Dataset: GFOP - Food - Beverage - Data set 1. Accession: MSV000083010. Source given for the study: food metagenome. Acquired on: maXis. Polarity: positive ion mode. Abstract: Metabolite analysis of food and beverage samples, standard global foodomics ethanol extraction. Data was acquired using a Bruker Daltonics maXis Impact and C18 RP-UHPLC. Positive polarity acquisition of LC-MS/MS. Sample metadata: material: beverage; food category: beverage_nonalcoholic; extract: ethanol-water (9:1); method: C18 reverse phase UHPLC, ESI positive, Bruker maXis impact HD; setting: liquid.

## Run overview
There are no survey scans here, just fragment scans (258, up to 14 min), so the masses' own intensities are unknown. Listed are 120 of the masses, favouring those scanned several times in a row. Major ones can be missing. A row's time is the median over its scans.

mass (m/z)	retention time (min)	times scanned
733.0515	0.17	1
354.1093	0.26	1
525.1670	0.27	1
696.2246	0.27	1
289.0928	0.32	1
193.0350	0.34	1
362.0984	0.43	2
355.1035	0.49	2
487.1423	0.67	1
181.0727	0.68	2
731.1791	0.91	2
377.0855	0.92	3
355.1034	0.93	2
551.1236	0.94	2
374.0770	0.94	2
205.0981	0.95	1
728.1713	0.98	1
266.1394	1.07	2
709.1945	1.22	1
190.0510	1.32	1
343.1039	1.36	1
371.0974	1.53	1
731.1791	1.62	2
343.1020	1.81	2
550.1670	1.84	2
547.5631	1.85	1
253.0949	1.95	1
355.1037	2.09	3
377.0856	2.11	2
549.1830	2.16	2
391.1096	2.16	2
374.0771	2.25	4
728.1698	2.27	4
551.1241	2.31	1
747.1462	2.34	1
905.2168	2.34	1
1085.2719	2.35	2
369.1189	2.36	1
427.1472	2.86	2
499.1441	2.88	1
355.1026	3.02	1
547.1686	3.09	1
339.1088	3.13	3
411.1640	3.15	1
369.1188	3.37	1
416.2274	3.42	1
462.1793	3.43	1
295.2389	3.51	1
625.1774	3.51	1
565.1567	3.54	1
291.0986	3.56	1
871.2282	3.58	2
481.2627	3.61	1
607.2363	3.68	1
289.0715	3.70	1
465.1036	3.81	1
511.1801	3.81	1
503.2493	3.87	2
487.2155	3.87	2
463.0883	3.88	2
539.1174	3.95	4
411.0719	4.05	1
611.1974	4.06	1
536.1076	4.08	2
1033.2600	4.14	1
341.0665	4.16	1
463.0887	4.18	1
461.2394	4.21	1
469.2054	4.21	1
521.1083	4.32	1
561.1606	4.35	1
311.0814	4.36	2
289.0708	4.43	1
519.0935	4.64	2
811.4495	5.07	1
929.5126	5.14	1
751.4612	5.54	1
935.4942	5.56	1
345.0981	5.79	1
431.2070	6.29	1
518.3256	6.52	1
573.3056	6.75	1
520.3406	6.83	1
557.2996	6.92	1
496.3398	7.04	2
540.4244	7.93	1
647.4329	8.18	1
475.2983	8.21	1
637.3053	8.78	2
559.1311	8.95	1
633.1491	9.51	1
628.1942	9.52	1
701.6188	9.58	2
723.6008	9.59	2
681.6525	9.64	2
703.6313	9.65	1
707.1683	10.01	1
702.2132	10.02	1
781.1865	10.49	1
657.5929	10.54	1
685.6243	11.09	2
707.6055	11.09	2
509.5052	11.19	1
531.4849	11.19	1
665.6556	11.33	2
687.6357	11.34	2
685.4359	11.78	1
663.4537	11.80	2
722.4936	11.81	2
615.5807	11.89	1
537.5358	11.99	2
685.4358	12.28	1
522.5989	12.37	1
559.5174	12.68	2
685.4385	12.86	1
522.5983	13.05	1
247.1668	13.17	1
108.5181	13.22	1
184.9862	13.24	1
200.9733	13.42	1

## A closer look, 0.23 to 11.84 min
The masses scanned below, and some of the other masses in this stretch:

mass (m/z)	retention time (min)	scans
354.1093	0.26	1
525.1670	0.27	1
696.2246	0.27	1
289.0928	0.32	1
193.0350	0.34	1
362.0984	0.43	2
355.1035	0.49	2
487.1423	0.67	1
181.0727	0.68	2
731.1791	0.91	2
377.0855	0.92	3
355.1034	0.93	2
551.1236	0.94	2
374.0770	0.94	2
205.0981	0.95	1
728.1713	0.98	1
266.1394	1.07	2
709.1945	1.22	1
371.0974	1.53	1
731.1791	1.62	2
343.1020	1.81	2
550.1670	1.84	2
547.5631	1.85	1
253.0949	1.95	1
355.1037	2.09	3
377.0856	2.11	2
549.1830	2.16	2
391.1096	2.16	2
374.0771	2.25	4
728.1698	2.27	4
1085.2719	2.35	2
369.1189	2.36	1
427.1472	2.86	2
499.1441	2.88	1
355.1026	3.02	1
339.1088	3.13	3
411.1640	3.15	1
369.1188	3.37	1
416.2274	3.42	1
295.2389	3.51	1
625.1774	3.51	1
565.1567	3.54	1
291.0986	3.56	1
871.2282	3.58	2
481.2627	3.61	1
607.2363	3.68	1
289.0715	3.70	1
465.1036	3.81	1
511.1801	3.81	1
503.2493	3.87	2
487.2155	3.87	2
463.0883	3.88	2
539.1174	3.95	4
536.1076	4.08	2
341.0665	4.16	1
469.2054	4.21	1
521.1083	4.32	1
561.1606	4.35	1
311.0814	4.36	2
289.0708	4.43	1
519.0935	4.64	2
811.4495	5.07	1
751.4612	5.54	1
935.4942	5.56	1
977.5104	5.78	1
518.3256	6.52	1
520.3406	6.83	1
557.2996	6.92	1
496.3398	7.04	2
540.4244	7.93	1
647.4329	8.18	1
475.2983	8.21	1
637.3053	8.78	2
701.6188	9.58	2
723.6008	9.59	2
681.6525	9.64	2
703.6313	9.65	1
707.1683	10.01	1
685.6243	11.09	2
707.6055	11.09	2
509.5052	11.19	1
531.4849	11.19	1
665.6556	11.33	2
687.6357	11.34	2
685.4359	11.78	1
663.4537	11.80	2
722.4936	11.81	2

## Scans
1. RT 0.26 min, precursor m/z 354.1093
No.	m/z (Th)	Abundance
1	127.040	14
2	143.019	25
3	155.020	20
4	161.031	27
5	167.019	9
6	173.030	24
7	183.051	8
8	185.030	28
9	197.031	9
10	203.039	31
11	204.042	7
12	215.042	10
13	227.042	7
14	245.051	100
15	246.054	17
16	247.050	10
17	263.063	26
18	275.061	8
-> Formula candidates: C16H18F2N3O2S+, score 0.86. Top candidate: [M+H]+ of C16H17F2N3O2S. Assuming C16H18F2N3O2S+: fragment formulas: 263.063 C13H9F2N2O2+, 227.042 C13H5F2N2+, 215.042 C12H5F2N2+, 127.040 C4H9F2S+.

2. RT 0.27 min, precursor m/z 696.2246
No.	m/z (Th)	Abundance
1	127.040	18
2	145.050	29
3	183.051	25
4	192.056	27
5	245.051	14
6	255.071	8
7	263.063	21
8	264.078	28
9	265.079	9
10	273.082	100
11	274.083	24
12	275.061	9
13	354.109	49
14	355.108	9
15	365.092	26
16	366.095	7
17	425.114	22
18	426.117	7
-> Low-mass fragments fit 127.040 C6H7O3+.

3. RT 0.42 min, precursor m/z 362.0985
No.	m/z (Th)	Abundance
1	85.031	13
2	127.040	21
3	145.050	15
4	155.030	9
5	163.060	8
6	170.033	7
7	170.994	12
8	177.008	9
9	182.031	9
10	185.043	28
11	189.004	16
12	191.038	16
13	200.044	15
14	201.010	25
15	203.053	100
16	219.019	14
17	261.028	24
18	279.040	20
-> Neutral losses: C6H10O5 to 200.044. Low-mass fragments fit 127.040 C6H7O3+.

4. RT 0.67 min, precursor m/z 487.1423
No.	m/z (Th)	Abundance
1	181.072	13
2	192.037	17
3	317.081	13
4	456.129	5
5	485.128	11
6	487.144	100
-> Composition C19H28NaO13+; not identified further.

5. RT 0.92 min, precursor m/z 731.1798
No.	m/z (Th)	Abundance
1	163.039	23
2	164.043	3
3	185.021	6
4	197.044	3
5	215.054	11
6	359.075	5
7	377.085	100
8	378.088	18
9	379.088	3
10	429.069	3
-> Composition C32H36NaO18+; not identified further. Likely class: Organooxygen compounds.
Peaks:
- 377.085: C16H18NaO9+
- 359.075: C16H16NaO8+
- 215.054: C7H12NaO6+
- 185.021: C9H6NaO3+
- 163.039: C9H7O3+

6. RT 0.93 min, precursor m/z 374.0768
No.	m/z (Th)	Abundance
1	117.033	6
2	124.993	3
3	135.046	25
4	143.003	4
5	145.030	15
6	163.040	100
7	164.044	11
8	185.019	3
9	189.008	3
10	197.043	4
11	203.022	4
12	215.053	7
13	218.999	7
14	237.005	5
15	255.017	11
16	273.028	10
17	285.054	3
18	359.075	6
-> Unassigned.

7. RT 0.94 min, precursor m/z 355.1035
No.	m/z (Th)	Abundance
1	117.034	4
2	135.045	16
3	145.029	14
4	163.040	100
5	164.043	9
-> Level 2: Chlorogenic Acid | C16H18O9 | [M+H]+ | O=C(C=Cc1ccc(O)c(O)c1)OC1CC(O)(C(=O)O)CC(O)C1O Could also be Cryptochlorogenic acid (O=C(C=Cc1ccc(O)c(O)c1)OC1C(O)CC(O)(C(=O)O)CC1O). Belongs to Organooxygen compounds.
Peaks:
- 163.040: C9H7O3+
- 145.029: C9H5O2+
- 135.045: C8H7O2+
- 117.034: C8H5O+

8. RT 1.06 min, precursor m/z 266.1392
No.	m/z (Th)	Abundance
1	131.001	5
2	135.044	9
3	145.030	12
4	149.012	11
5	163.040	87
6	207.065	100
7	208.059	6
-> Likely Caffeoylcholine, C[N+](C)(C)CCOC(=O)C=Cc1ccc(O)c(O)c1 or a close isomer (C14H20NO4, [M]+). Likely class: Cinnamic acids and derivatives.
Peaks:
- 207.065: C11H11O4+
- 163.040: C9H7O3+
- 135.044: C8H7O2+
Structure candidates for C14H20NO4 [M]+, most likely first:
- Caffeoylcholine, C[N+](C)(C)CCOC(=O)C=Cc1ccc(O)c(O)c1 0.40
- other 0.60

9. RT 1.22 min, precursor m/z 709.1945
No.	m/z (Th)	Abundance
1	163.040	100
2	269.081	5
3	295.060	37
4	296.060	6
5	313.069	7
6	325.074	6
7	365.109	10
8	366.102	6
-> Formula candidates: C30H38NaO18+, score 0.11.

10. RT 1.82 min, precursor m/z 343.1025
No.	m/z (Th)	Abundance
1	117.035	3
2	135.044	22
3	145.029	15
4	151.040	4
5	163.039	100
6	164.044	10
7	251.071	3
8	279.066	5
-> Likely Caffeic acid hexoside, O=C(C=Cc1ccc(O)c(O)c1)OC1OC(CO)C(O)C(O)C1O or a close isomer (C15H18O9, [M+H]+). Likely class: Cinnamic acids and derivatives.
Peaks:
- 163.039: C9H7O3+
- 145.029: C9H5O2+
- 135.044: C8H7O2+
Structure candidates for C15H18O9 [M+H]+, most likely first:
- Caffeic acid hexoside, O=C(C=Cc1ccc(O)c(O)c1)OC1OC(CO)C(O)C(O)C1O 0.40
- Caffeic acid 3-glucoside, O=C(O)C=Cc1ccc(O)c(OC2OC(CO)C(O)C(O)C2O)c1 0.04
- other 0.56

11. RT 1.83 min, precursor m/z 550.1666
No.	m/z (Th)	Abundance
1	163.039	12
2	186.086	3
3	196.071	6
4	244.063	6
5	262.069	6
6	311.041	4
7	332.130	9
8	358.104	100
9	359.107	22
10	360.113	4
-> Formula candidates: C27H29NNaO10+, score 0.08.

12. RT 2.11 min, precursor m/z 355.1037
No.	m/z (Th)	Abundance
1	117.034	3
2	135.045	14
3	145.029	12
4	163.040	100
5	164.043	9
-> Chlorogenic Acid, C16H18O9, [M+H]+, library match (level 2). SMILES O=C(C=Cc1ccc(O)c(O)c1)OC1CC(O)(C(=O)O)CC(O)C1O Alternative with the same formula: Cryptochlorogenic acid (O=C(C=Cc1ccc(O)c(O)c1)OC1C(O)CC(O)(C(=O)O)CC1O). (Organic oxygen compounds / Organooxygen compounds).
Peaks:
- 163.040: C9H7O3+
- 145.029: C9H5O2+
- 135.045: C8H7O2+
- 117.034: C8H5O+

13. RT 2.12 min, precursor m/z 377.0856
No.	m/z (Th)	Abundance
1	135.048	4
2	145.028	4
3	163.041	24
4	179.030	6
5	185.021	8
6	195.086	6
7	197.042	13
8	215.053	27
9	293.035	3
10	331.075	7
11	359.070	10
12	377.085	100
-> Elutes with scan 12, and the two masses fit one molecule, C16H18O9, as [M+H]+ there and [M+Na]+ here. [M+Na]+, C16H18O9, O=C(C=Cc1ccc(O)c(O)c1)OC1CC(O)(C(=O)O)CC(O)C1O, Chlorogenic Acid [level 2]. (Organic oxygen compounds > Organooxygen compounds).
Peaks:
- 377.085: C16H18NaO9+ precursor
- 215.053: C7H12NaO6+
- 197.042: C7H10NaO5+
- 185.021: C9H6NaO3+

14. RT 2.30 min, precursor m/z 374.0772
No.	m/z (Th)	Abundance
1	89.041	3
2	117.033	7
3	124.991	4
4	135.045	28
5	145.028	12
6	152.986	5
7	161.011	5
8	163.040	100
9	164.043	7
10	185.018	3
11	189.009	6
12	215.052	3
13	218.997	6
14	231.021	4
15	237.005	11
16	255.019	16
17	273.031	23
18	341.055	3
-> Not annotated.

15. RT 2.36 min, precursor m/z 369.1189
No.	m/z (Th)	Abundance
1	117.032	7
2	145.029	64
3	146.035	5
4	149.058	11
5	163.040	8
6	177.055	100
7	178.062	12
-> [M+H]+ of C17H20O9: 3-O-Feruloylquinic acid, COc1cc(C=CC(=O)OC2CC(O)(C(=O)O)CC(O)C2O)ccc1O, or an isomer much like it. Likely class: Organooxygen compounds.
Peaks:
- 178.062: C10H10O3+•
- 177.055: C10H9O3+
- 163.040: C9H7O3+
- 145.029: C9H5O2+
Structure candidates for C17H20O9 [M+H]+, most likely first:
- 3-O-Feruloylquinic acid, COc1cc(C=CC(=O)OC2CC(O)(C(=O)O)CC(O)C2O)ccc1O 0.35
- COc1ccc(C=CC(=O)OC2CC(O)(C(=O)O)CC(O)C2O)cc1O 0.08
- 4-Feruloylquinic acid, COc1cc(C=CC(=O)OC2C(O)CC(O)(C(=O)O)CC2O)ccc1O 0.04
- other 0.53

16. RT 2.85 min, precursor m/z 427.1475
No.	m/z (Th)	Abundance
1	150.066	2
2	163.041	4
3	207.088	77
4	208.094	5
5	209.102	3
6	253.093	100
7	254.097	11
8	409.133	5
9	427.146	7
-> No annotation.

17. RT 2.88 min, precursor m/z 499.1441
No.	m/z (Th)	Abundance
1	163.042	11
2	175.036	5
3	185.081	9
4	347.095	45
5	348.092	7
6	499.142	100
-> Ion formula probably C20H28NaO13+.
Peaks:
- 499.142: C20H28NaO13+ precursor
- 347.095: C12H20NaO10+
- 185.081: C9H13O4+
- 175.036: C8H8NaO3+
Structure candidates for C20H28O13 [M+Na]+, most likely first:
- COc1cc(C=O)ccc1OC1OC(CO)C(OC2OC(CO)C(O)C(O)C2O)C(O)C1O 0.07
- CC(=O)c1ccc(O)cc1OC1OC(CO)C(O)C(OC2OC(CO)C(O)C(O)C2O)C1O 0.04
- other 0.89

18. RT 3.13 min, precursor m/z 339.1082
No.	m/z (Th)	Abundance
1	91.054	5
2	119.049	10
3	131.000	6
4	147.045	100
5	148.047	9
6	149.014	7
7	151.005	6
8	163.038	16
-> [M+H]+ of C16H18O8; a weak lead is 4-P-Coumaroylquinic acid, O=C(C=Cc1ccc(O)cc1)OC1C(O)CC(O)(C(=O)O)CC1O or something close to it.
Peaks:
- 147.045: C9H7O2+
- 119.049: C8H7O+
- 91.054: C7H7+

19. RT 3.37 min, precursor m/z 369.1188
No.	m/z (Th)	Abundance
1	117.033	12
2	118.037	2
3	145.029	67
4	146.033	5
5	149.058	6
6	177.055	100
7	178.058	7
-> [M+H]+ of C17H20O9: 3-O-Feruloylquinic acid, COc1cc(C=CC(=O)OC2CC(O)(C(=O)O)CC(O)C2O)ccc1O, or an isomer much like it. Likely class: Organooxygen compounds.
Peaks:
- 177.055: C10H9O3+
- 145.029: C9H5O2+
- 117.033: C8H5O+
Structure candidates for C17H20O9 [M+H]+, most likely first:
- 3-O-Feruloylquinic acid, COc1cc(C=CC(=O)OC2CC(O)(C(=O)O)CC(O)C2O)ccc1O 0.41
- COc1ccc(C=CC(=O)OC2CC(O)(C(=O)O)CC(O)C2O)cc1O 0.08
- 4-Feruloylquinic acid, COc1cc(C=CC(=O)OC2C(O)CC(O)(C(=O)O)CC2O)ccc1O 0.04
- other 0.47

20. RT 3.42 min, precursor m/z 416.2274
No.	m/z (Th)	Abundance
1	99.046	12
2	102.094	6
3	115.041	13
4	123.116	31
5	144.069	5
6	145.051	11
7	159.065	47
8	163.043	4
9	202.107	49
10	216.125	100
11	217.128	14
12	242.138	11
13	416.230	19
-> Likely formula C20H33NO8 ([M+H]+, ion C20H34NO8+).
Peaks:
- 416.230: C20H34NO8+ precursor
- 216.125: C10H18NO4+
- 202.107: C9H16NO4+
- 159.065: C7H11O4+
- 145.051: C6H9O4+
- 115.041: C8H5N+•
- 99.046: C5H7O2+
Structure candidates for C20H33NO8 [M+H]+, most likely first:
- COC(=O)CCC(=O)OCCN1C(C)(C)CC(OC(=O)CCC(=O)O)CC1(C)C (in silico) 0.17
- other 0.83

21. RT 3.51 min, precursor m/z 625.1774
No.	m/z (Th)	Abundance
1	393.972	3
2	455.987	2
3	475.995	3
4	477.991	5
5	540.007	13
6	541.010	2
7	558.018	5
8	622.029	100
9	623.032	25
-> Composition C28H33O16+; not identified further. Much of the strong signal is not assigned to this ion.

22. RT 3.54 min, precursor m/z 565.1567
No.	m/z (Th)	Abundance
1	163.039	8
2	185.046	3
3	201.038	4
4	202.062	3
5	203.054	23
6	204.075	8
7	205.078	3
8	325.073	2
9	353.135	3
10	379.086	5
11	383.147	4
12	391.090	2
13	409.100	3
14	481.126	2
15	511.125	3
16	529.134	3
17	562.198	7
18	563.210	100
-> Composition C26H29O14+; not identified further. A better scan would help confirm this. Much of the strong signal is not assigned to this ion.

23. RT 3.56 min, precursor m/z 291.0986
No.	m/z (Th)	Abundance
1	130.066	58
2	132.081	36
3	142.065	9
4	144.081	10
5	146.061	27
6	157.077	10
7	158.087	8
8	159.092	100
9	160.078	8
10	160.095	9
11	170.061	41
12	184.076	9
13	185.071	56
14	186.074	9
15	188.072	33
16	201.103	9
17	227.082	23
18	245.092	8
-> Tentatively Malonyltryptophan, O=C(O)CC(=O)NC(Cc1c[nH]c2ccccc12)C(=O)O (C14H14N2O5, [M+H]+). Likely class: Carboxylic acids and derivatives.
Peaks:
- 245.092: C13H13N2O3+
- 227.082: C13H11N2O2+
- 201.103: C12H13N2O+
- 188.072: C11H10NO2+
- 185.071: C11H9N2O+
- 184.076: C12H10NO+
- 170.061: C11H8NO+
- 159.092: C10H11N2+
- 157.077: C10H9N2+
- 146.061: C9H8NO+
- 144.081: C10H10N+
- 142.065: C10H8N+
- 132.081: C9H10N+
- 130.066: C9H8N+
Structure candidates for C14H14N2O5 [M+H]+, most likely first:
- Malonyltryptophan, O=C(O)CC(=O)NC(Cc1c[nH]c2ccccc12)C(=O)O 0.67
- other 0.33

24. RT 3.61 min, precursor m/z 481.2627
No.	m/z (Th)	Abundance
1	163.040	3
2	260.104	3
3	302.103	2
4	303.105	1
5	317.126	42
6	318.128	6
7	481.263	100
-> Composition C20H42NaO11+; not identified further. Another ion of the same compound would help confirm this.

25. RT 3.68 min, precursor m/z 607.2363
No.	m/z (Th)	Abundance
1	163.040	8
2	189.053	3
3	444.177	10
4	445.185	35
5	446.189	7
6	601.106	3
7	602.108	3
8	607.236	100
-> [M+Na]+ of C28H40O13; a weak lead is COc1cc(CC(CO)C(CO)Cc2cc(OC)c(OC3OC(CO)C(O)C(O)C3O)c(OC)c2)cc(OC)c1O or something close to it. Likely class: Lignan glycosides.
Peaks:
- 607.236: C28H40NaO13+ precursor
- 445.185: C22H30NaO8+
- 444.177: C22H29NaO8+•
- 189.053: C9H10NaO3+
- 163.040: C9H7O3+
Structure candidates for C28H40O13 [M+Na]+, most likely first:
- COc1cc(CC(CO)C(CO)Cc2cc(OC)c(OC3OC(CO)C(O)C(O)C3O)c(OC)c2)cc(OC)c1O 0.41
- COc1cc(CC(CO)C(COC2OC(CO)C(O)C(O)C2O)Cc2cc(OC)c(O)c(OC)c2)cc(OC)c1O 0.18
- COCC(Cc1cc(OC)c(O)c(OC)c1)C(COC1OC(CO)C(O)C(O)C1O)Cc1cc(O)c(O)c(OC)c1 0.03
- other 0.38

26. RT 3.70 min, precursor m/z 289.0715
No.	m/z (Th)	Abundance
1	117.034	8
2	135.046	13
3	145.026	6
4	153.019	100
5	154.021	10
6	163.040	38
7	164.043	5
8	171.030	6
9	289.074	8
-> [M+H]+ of Eriodictyol (C15H12O6); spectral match. C1C(=O)c2c(O)cc(O)cc2OC1c1ccc(O)c(O)c1 Alternative with the same formula: O=C1c2cc(O)cc(O)c2OCC1c1ccc(O)c(O)c1. (Flavonoids).
Peaks:
- 289.074: C15H13O6+ precursor
- 163.040: C9H7O3+
- 153.019: C7H5O4+
- 135.046: C8H7O2+
- 117.034: C8H5O+

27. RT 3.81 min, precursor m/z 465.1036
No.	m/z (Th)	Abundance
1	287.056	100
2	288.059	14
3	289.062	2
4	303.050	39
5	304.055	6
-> Composition C21H21O12+; not identified further. Likely class: Flavonoids.
Peaks:
- 303.050: C15H11O7+
- 287.056: C15H11O6+

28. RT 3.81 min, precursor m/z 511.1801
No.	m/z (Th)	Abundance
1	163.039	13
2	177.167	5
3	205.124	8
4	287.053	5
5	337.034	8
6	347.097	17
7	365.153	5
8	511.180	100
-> Ion formula probably C22H32NaO12+. A better scan would help confirm this.
Peaks:
- 511.180: C22H32NaO12+ precursor
- 287.053: C13H12NaO6+
- 205.124: C13H17O2+
- 163.039: C9H7O3+

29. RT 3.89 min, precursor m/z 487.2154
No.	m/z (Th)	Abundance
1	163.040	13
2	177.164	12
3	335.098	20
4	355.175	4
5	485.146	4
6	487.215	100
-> Likely formula C21H36O11 ([M+Na]+, ion C21H36NaO11+). A better scan would help confirm this.
Peaks:
- 487.215: C21H36NaO11+ precursor
- 355.175: C16H28NaO7+
- 177.164: C13H21+
- 163.040: C9H7O3+

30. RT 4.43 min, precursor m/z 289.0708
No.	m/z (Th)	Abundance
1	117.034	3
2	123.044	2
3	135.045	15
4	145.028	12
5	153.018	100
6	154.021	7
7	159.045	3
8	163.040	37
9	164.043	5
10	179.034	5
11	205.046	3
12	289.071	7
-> C15H12O6, seen as [M+H]+. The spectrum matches Eriodictyol, O=C1CC(c2ccc(O)c(O)c2)Oc2cc(O)cc(O)c21 (MSI level 2). Could also be O=C1c2cc(O)cc(O)c2OCC1c1ccc(O)c(O)c1. Compound class: Phenylpropanoids and polyketides > Flavonoids.
Peaks:
- 289.071: C15H13O6+ precursor
- 179.034: C9H7O4+
- 163.040: C9H7O3+
- 159.045: C10H7O2+
- 153.018: C7H5O4+
- 135.045: C8H7O2+
- 123.044: C7H7O2+
- 117.034: C8H5O+

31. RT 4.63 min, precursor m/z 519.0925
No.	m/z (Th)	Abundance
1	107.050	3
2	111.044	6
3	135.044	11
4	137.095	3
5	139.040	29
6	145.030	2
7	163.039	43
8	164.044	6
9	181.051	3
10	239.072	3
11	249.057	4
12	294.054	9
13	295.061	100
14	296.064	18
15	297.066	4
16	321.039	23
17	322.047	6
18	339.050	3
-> Likely formula C27H18O11 ([M+H]+, ion C27H19O11+).
Peaks:
- 295.061: C17H11O5+
- 163.039: C9H7O3+
- 139.040: C7H7O3+
- 135.044: C8H7O2+
- 111.044: C6H7O2+
Structure candidates, most likely first:
- globoidnan B, O=C(OC(Cc1ccc(O)c(O)c1)C(=O)O)c1cc2cc(O)c(O)cc2c(-c2ccc(O)c(O)c2)c1C(=O)O as [M+H-H2O]+ 0.19
- O=C(OC(Cc1ccc(O)c(O)c1)C(=O)O)c1cc2cc(O)c(O)cc2c2oc(=O)c3cc(O)ccc3c12 as [M+H]+ (in silico) 0.07
- other 0.74

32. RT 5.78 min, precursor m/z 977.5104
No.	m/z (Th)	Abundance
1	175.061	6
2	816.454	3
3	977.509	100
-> [M+Na]+ of C49H78O18; a weak lead is CC(=O)OC1C(OC2CCC3(C)C(CCC4(C)C3CC=C3C5CC(C)(C)CCC5(C(=O)OC5OC(CO)C(O)C(O)C5O)CCC34C)C2(C)C)OCC(O)C1OC1OC(CO)C(O)C(O)C1O or something close to it. Likely class: Prenol lipids. Another ion of the same compound would help confirm this.
Peaks:
- 977.509: C49H78NaO18+ precursor
- 175.061: C7H11O5+

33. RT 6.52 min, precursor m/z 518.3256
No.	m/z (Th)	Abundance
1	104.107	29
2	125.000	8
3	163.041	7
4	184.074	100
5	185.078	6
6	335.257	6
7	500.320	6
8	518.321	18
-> [M+H]+ of LPC 18:3, C26H48NO7P (rule-based lipid annotation).
Peaks:
- 518.321: C26H49NO7P+ precursor
- 184.074: C5H15NO4P+
- 125.000: C2H6O4P+
- 104.107: C5H14NO+

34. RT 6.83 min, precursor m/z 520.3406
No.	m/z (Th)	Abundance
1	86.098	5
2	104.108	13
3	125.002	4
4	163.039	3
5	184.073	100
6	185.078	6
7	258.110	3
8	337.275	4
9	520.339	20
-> LPC 18:2, C26H50NO7P, [M+H]+; lysophosphatidylcholine by its class-specific fragments.
Peaks:
- 520.339: C26H51NO7P+ precursor
- 184.073: C5H15NO4P+
- 104.108: C5H14NO+
- 86.098: C5H12N+

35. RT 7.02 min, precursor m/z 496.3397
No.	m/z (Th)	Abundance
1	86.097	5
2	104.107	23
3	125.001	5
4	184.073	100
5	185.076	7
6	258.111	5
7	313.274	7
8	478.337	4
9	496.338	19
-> [M+H]+ of LPC 16:0, C24H50NO7P (rule-based lipid annotation). The spectrum gives chain length, not branching or attachment site.
Peaks:
- 496.338: C24H51NO7P+ precursor
- 313.274: C19H37O3+
- 258.111: C8H21NO6P+
- 184.073: C5H15NO4P+
- 125.001: C2H6O4P+
- 104.107: C5H14NO+
- 86.097: C5H12N+

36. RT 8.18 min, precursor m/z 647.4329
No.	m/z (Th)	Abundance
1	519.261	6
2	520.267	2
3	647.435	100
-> Ion formula probably C32H64NaO11+. Another ion of the same compound would help confirm this.

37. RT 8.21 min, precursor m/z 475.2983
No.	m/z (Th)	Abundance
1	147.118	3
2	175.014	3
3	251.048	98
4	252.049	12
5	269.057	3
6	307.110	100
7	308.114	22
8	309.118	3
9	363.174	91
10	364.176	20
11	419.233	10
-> Likely formula C28H43O4P ([M+H]+, ion C28H44O4P+). Likely class: Organic phosphoric acids and derivatives.
Peaks:
- 363.174: C20H28O4P+
- 307.110: C16H20O4P+
- 251.048: C12H12O4P+

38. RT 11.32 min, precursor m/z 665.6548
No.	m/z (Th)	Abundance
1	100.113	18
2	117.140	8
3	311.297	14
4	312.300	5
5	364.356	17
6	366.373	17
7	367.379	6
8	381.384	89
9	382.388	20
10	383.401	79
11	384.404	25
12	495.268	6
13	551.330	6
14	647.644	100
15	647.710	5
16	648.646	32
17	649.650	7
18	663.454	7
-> Likely formula C42H84N2O3 ([M+H]+, ion C42H85N2O3+). Likely class: Fatty Acyls.
Peaks:
- 647.644: C42H83N2O2+
- 383.401: C24H51N2O+
- 381.384: C24H49N2O+
- 366.373: C24H48NO+
- 311.297: C20H39O2+
- 117.140: C6H17N2+
- 100.113: C6H14N+
Structure candidates for C42H84N2O3 [M+H]+, most likely first:
- CCCCCCCCCCCCCCCCCC(=O)NCCCCCCNC(=O)CCCCCCCCCCC(O)CCCCCC (in silico) 0.19
- other 0.81

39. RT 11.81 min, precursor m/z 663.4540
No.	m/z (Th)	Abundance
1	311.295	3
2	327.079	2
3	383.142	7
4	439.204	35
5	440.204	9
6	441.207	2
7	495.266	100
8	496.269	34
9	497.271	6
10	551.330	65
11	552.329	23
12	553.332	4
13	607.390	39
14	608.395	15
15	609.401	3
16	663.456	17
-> [M+H]+ of Tris(2,4-di-tert-butylphenyl)phosphate (C42H63O4P); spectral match. CC(C)(C)c1cc(C(C)(C)C)ccc1OP(=O)(Oc1ccc(C(C)(C)C)cc1C(C)(C)C)Oc1ccc(C(C)(C)C)cc1C(C)(C)C. Class: Organic acids and derivatives / Organic phosphoric acids and derivatives.
Peaks:
- 663.456: C42H64O4P+ precursor
- 607.390: C38H56O4P+
- 551.330: C34H48O4P+
- 495.266: C30H40O4P+
- 439.204: C26H32O4P+
- 383.142: C22H24O4P+
- 327.079: C18H16O4P+

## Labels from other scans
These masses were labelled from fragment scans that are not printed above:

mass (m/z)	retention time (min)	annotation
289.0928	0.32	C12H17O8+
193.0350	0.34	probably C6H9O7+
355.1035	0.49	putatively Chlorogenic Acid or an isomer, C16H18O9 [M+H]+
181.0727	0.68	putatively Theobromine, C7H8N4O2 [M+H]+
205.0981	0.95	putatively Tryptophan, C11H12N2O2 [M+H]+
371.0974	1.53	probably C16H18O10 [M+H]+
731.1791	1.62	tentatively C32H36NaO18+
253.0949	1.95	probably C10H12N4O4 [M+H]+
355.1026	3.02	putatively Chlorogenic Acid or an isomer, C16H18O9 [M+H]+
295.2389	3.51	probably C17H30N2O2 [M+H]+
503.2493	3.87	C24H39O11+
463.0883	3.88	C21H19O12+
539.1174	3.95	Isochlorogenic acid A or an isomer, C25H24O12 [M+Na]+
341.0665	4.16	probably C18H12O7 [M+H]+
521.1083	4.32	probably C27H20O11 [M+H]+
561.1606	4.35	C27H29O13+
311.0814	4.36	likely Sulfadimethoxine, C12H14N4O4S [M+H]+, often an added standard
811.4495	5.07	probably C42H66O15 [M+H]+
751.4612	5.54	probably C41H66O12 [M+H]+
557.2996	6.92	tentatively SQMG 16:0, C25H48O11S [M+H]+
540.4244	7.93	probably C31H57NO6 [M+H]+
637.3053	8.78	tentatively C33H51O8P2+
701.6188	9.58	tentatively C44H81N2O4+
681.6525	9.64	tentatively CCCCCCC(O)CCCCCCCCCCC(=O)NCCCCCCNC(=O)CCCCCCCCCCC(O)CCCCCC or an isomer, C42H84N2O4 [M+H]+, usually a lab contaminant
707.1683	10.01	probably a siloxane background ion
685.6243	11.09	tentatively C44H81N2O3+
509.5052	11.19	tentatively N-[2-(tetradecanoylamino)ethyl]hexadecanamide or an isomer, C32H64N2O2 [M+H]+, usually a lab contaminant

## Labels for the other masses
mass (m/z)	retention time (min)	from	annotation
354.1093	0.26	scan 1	unassigned
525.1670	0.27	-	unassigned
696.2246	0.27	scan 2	unassigned
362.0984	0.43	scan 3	unassigned
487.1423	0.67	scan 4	probably C19H28NaO13+
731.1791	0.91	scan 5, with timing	probably [2M+Na]+ of the molecule that gives 355.1034 (putatively Chlorogenic Acid or an isomer)
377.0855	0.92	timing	probably [M+Na]+ of the molecule that gives 355.1034 (putatively Chlorogenic Acid or an isomer)
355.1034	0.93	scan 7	putatively Chlorogenic Acid or an isomer, C16H18O9 [M+H]+
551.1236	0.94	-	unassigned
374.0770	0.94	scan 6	unassigned
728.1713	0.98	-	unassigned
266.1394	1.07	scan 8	likely Caffeoylcholine or an isomer, C14H20NO4 [M]+
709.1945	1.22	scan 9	unassigned
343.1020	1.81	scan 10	likely Caffeic acid hexoside or an isomer, C15H18O9 [M+H]+
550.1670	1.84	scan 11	unassigned
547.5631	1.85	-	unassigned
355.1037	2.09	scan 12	putatively Chlorogenic Acid or an isomer, C16H18O9 [M+H]+
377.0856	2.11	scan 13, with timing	probably [M+Na]+ of the molecule that gives 355.1037 (putatively Chlorogenic Acid or an isomer)
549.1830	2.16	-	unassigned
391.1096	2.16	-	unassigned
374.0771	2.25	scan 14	unassigned
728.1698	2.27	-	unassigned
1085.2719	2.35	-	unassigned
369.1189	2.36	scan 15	3-O-Feruloylquinic acid or an isomer, C17H20O9 [M+H]+
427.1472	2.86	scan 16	unassigned
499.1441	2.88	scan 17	tentatively C20H28NaO13+
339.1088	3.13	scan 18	tentatively 4-P-Coumaroylquinic acid or an isomer, C16H18O8 [M+H]+
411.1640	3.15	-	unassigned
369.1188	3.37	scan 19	3-O-Feruloylquinic acid or an isomer, C17H20O9 [M+H]+
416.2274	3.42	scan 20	probably C20H33NO8 [M+H]+
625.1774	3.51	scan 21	probably C28H33O16+ (the spectrum may be mixed)
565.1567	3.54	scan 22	probably C26H29O14+ (the spectrum may be mixed)
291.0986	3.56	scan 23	tentatively Malonyltryptophan, C14H14N2O5 [M+H]+
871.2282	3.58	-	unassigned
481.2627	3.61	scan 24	probably C20H42NaO11+
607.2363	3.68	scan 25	tentatively COc1cc(CC(CO)C(CO)Cc2cc(OC)c(OC3OC(CO)C(O)C(O)C3O)c(OC)c2)cc(OC)c1O or an isomer, C28H40O13 [M+Na]+
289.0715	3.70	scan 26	putatively Eriodictyol or an isomer, C15H12O6 [M+H]+
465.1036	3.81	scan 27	C21H21O12+
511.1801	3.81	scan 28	tentatively C22H32NaO12+
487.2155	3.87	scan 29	probably C21H36O11 [M+Na]+
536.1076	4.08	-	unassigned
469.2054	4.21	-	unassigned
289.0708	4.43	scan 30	putatively Eriodictyol or an isomer, C15H12O6 [M+H]+
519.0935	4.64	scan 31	probably C27H18O11 [M+H]+
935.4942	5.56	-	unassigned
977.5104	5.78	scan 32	tentatively CC(=O)OC1C(OC2CCC3(C)C(CCC4(C)C3CC=C3C5CC(C)(C)CCC5(C(=O)OC5OC(CO)C(O)C(O)C5O)CCC34C)C2(C)C)OCC(O)C1OC1OC(CO)C(O)C(O)C1O or an isomer, C49H78O18 [M+Na]+
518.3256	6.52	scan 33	LPC 18:3, C26H48NO7P [M+H]+
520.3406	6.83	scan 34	LPC 18:2, C26H50NO7P [M+H]+
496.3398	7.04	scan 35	LPC 16:0, C24H50NO7P [M+H]+
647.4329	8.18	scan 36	tentatively C32H64NaO11+
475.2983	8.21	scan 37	probably C28H43O4P [M+H]+
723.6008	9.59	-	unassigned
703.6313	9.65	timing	probably [M+Na]+ of the molecule that gives 681.6525 (C42H84N2O4), usually a lab contaminant
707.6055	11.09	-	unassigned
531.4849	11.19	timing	probably [M+Na]+ of the molecule that gives 509.5052 (C32H64N2O2), usually a lab contaminant
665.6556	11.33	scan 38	probably C42H84N2O3 [M+H]+
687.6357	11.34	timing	probably [M+Na]+ of the molecule that gives 665.6556 (C42H84N2O3)
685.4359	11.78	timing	probably [M+Na]+ of the molecule that gives 663.4537 (putatively Tris(2,4-di-tert-butylphenyl)phosphate), usually a lab contaminant
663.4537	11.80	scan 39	putatively Tris(2,4-di-tert-butylphenyl)phosphate, C42H63O4P [M+H]+, usually a lab contaminant
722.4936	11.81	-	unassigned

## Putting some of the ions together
- At 0.93 min, 3 masses probably come from one molecule, putatively Chlorogenic Acid or an isomer (C16H18O9): 355.1034 [M+H]+, 377.0855 [M+Na]+ and 731.1791 [2M+Na]+.
- At 2.09 min, 2 masses probably come from one molecule, putatively Chlorogenic Acid or an isomer (C16H18O9): 355.1037 [M+H]+ and 377.0856 [M+Na]+.
- At 9.64 min, 2 masses probably come from one molecule, tentatively CCCCCCC(O)CCCCCCCCCCC(=O)NCCCCCCNC(=O)CCCCCCCCCCC(O)CCCCCC or an isomer (C42H84N2O4), usually a lab contaminant: 681.6525 [M+H]+ and 703.6313 [M+Na]+.
- At 11.19 min, 2 masses probably come from one molecule, tentatively N-[2-(tetradecanoylamino)ethyl]hexadecanamide or an isomer (C32H64N2O2), usually a lab contaminant: 509.5052 [M+H]+ and 531.4849 [M+Na]+.
- At 11.33 min, 2 masses probably come from one molecule, C42H84N2O3: 665.6556 [M+H]+ and 687.6357 [M+Na]+.
- At 11.80 min, 2 masses probably come from one molecule, putatively Tris(2,4-di-tert-butylphenyl)phosphate (C42H63O4P), usually a lab contaminant: 663.4537 [M+H]+ and 685.4359 [M+Na]+.